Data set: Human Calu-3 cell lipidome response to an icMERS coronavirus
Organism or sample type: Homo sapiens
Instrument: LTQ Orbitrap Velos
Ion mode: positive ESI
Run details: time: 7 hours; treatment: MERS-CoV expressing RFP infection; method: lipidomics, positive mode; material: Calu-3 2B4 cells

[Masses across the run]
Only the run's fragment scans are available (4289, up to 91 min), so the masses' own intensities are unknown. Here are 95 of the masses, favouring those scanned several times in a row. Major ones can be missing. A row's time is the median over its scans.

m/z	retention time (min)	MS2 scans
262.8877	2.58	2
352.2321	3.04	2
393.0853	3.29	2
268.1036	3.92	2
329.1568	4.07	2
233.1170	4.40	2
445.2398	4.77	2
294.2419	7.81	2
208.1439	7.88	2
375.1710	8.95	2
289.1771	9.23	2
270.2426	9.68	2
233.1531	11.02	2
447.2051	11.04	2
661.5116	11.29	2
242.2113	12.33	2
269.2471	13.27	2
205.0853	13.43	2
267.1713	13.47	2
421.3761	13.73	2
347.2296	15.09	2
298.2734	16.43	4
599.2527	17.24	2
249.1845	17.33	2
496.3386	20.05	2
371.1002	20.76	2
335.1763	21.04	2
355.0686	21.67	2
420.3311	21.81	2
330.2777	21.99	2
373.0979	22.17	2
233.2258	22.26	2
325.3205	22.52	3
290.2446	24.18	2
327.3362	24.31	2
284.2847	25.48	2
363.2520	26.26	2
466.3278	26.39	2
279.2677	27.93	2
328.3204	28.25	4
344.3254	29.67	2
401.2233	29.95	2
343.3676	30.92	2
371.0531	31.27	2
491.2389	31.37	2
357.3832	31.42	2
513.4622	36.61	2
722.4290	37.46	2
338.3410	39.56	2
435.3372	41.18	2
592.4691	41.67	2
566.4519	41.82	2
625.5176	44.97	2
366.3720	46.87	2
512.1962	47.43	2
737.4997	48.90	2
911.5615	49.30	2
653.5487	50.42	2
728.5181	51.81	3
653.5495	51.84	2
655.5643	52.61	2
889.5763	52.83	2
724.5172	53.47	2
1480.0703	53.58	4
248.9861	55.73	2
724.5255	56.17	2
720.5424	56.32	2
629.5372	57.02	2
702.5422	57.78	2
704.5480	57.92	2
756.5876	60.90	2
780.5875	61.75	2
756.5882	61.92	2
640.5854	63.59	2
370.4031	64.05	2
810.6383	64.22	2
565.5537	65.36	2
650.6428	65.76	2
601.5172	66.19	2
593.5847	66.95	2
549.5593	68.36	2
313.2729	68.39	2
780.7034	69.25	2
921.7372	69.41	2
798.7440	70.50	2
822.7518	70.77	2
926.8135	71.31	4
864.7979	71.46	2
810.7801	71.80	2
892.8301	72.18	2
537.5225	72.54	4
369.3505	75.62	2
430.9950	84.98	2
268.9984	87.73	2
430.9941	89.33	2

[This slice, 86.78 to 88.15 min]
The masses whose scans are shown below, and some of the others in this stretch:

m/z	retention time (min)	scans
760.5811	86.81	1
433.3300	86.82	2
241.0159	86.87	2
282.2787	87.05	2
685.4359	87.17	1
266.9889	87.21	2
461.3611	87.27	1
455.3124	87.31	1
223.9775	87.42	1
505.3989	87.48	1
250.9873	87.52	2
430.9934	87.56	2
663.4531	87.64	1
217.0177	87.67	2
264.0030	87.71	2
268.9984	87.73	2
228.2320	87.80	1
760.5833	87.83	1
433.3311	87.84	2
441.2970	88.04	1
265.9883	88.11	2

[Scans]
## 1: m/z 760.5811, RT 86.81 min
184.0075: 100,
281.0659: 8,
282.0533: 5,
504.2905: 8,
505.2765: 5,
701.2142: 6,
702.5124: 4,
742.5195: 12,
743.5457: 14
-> Best ion formula, uncertain: C42H83NO8P+. Estimated probability 0.55.

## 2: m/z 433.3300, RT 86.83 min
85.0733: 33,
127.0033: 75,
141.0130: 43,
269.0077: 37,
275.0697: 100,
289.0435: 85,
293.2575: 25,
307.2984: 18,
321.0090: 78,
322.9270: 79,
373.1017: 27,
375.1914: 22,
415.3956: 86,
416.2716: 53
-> Best ion formula, uncertain: C27H45O4+. Some main peaks are unassigned, so the spectrum may be mixed.

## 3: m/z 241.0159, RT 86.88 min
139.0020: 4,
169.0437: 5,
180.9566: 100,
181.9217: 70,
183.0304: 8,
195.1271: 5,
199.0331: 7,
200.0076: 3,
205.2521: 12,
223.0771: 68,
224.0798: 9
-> Reads as inorganic or metal-containing ion. Estimated probability 0.80.

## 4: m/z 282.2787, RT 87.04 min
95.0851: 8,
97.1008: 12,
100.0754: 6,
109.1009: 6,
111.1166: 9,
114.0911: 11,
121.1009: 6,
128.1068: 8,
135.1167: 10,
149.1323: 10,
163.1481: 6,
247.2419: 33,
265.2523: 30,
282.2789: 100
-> A weak lead: FA 18:1 amide, C18H35NO, [M+H]+. Estimated probability 0.61.
Assigned peaks: 95.0851 C7H11+; 97.1008 C7H13+; 100.0754 C5H10NO+; 109.1009 C8H13+; 111.1166 C8H15+; 114.0911 C6H12NO+; 121.1009 C9H13+; 128.1068 C7H14NO+; 135.1167 C10H15+; 149.1323 C11H17+; 247.2419 C18H31+ (H2O + NH3 lost); 265.2523 C18H33O+ (NH3 lost); 282.2789 C18H36NO+ (precursor)

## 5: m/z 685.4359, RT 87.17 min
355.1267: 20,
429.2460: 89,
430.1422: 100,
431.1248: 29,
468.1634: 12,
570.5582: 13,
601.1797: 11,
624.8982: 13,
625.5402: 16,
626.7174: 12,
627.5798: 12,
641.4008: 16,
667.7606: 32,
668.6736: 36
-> Best ion formula, uncertain: C42H63NaO4P+. Another ion of the same compound would help confirm this.

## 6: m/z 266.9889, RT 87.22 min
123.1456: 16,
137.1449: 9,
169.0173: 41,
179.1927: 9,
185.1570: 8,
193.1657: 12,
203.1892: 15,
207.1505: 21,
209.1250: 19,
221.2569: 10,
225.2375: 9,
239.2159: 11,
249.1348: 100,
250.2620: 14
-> Reads as inorganic or metal-containing ion. This scan alone may not settle the call. Estimated probability 0.78.

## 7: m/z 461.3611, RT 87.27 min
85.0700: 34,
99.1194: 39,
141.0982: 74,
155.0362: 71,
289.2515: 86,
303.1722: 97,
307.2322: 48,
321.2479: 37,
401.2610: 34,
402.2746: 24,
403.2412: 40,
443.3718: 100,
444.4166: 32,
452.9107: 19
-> Best ion formula, uncertain: C29H49O4+. Some main peaks are unassigned, so the spectrum may be mixed.

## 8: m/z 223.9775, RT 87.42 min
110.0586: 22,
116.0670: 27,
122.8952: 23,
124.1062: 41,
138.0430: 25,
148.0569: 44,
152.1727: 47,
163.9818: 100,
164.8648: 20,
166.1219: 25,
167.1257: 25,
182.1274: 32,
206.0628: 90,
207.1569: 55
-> No formula scored well. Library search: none.

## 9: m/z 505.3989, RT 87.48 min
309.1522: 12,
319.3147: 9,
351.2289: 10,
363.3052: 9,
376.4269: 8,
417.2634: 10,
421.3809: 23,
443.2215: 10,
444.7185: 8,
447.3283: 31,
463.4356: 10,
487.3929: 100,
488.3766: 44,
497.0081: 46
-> Best ion formula, uncertain: C30H53N2O4+.

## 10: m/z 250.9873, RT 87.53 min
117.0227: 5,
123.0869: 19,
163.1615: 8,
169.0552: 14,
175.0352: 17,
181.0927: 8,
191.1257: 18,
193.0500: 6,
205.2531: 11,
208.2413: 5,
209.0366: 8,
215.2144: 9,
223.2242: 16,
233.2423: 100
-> Reads as inorganic or metal-containing ion. This scan alone may not settle the call. Estimated probability 0.78.

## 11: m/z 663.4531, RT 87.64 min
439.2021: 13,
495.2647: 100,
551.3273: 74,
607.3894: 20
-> [M+H]+ of C42H63O4P; best candidate, uncertain: Tris(2,4-di-tert-butylphenyl)phosphate, CC(C)(C)c1ccc(OP(=O)(Oc2ccc(C(C)(C)C)cc2C(C)(C)C)Oc2ccc(C(C)(C)C)cc2C(C)(C)C)c(C(C)(C)C)c1. Estimated probability 0.54. Class: Organic phosphoric acids and derivatives.
Chance of each structure for C42H63O4P [M+H]+: Tris(2,4-di-tert-butylphenyl)phosphate, CC(C)(C)c1ccc(OP(=O)(Oc2ccc(C(C)(C)C)cc2C(C)(C)C)Oc2ccc(C(C)(C)C)cc2C(C)(C)C)c(C(C)(C)C)c1: 0.54; tris(3,5-ditert-butylphenyl) phosphate, CC(C)(C)c1cc(OP(=O)(Oc2cc(C(C)(C)C)cc(C(C)(C)C)c2)Oc2cc(C(C)(C)C)cc(C(C)(C)C)c2)cc(C(C)(C)C)c1: 0.04; not listed: 0.42
Assigned peaks: 439.2021 C26H32O4P+; 495.2647 C30H40O4P+; 551.3273 C34H48O4P+; 607.3894 C38H56O4P+ (C4H8 lost)

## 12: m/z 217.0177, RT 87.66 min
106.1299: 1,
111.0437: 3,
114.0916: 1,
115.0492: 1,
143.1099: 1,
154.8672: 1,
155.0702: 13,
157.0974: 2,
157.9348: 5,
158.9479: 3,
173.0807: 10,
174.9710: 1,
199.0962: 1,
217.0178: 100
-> Small ions: 111.0437 C6H7O2+. No formula scored well. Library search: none.

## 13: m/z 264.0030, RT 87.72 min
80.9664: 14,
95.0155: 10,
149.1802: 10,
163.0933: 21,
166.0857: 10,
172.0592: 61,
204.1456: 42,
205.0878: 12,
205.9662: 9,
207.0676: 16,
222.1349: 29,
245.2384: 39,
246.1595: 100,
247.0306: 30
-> Reads as inorganic or metal-containing ion. This scan alone may not settle the call. Estimated probability 0.78.

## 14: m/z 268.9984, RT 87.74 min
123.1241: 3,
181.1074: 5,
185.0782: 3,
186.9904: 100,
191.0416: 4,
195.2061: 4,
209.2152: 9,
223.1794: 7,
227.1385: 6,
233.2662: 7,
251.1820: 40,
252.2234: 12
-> Probably not a sample metabolite as such: salt cluster ion, C6H9O6Na4+. This scan alone may not settle the call. Estimated probability 0.95.

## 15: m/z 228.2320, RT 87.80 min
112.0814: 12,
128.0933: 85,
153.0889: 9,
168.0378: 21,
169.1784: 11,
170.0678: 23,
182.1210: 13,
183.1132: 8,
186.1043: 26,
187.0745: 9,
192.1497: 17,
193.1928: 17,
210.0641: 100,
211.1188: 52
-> Best ion formula, uncertain: C14H30NO+. This scan alone may not settle the call.

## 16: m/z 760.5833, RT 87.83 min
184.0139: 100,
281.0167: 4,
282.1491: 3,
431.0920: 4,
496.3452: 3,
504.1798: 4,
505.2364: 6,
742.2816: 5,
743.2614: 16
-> The ion is C42H83NO8P+.

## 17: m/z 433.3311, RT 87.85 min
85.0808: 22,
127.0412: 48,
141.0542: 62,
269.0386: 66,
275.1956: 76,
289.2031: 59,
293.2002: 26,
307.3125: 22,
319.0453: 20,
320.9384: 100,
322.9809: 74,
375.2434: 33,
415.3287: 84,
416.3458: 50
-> Best ion formula, uncertain: C27H45O4+. This scan alone may not settle the call. Some main peaks are unassigned, so the spectrum may be mixed.

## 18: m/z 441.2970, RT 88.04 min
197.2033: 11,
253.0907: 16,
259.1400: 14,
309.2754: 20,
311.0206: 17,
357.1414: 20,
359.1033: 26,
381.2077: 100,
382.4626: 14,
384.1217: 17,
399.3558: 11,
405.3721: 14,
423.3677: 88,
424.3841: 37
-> Best ion formula, uncertain: C26H42NaO4+. Another ion of the same compound would help confirm this.

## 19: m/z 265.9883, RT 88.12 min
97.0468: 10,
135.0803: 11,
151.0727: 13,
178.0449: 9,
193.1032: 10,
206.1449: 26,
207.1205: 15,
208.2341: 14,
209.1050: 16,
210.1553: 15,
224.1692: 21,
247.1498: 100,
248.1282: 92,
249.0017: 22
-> Reads as inorganic or metal-containing ion. This scan alone may not settle the call. Estimated probability 0.78.

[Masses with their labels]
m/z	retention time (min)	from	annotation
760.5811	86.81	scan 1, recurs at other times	tentatively C42H83NO8P+ (perhaps background, or a peak's tail)
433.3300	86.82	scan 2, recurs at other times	tentatively C27H45O4+ (the spectrum may be mixed) (perhaps background, or a peak's tail)
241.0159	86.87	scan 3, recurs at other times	probably an inorganic or metal-containing ion (perhaps background, or a peak's tail)
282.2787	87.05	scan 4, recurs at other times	tentatively FA 18:1 amide, C18H35NO [M+H]+, usually a lab contaminant (perhaps background, or a peak's tail)
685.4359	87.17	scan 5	tentatively C42H63NaO4P+
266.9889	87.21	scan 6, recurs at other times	probably an inorganic or metal-containing ion (perhaps background, or a peak's tail)
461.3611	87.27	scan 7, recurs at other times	tentatively C29H49O4+ (the spectrum may be mixed) (perhaps background, or a peak's tail)
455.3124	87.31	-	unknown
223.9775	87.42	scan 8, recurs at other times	unknown (perhaps background, or a peak's tail)
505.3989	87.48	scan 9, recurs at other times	tentatively C30H53N2O4+ (perhaps background, or a peak's tail)
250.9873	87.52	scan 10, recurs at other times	probably an inorganic or metal-containing ion (perhaps background, or a peak's tail)
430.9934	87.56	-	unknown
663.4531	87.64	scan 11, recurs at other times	tentatively Tris(2,4-di-tert-butylphenyl)phosphate, C42H63O4P [M+H]+, usually a lab contaminant (perhaps background, or a peak's tail)
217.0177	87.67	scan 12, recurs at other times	unknown (perhaps background, or a peak's tail)
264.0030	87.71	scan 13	probably an inorganic or metal-containing ion
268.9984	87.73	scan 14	probably a salt cluster ion
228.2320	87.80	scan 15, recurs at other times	tentatively C14H30NO+ (perhaps background, or a peak's tail)
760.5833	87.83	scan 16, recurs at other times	probably C42H83NO8P+ (perhaps background, or a peak's tail)
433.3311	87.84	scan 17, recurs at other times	tentatively C27H45O4+ (the spectrum may be mixed) (perhaps background, or a peak's tail)
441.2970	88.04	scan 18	tentatively C26H42NaO4+
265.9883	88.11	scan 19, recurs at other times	probably an inorganic or metal-containing ion (perhaps background, or a peak's tail)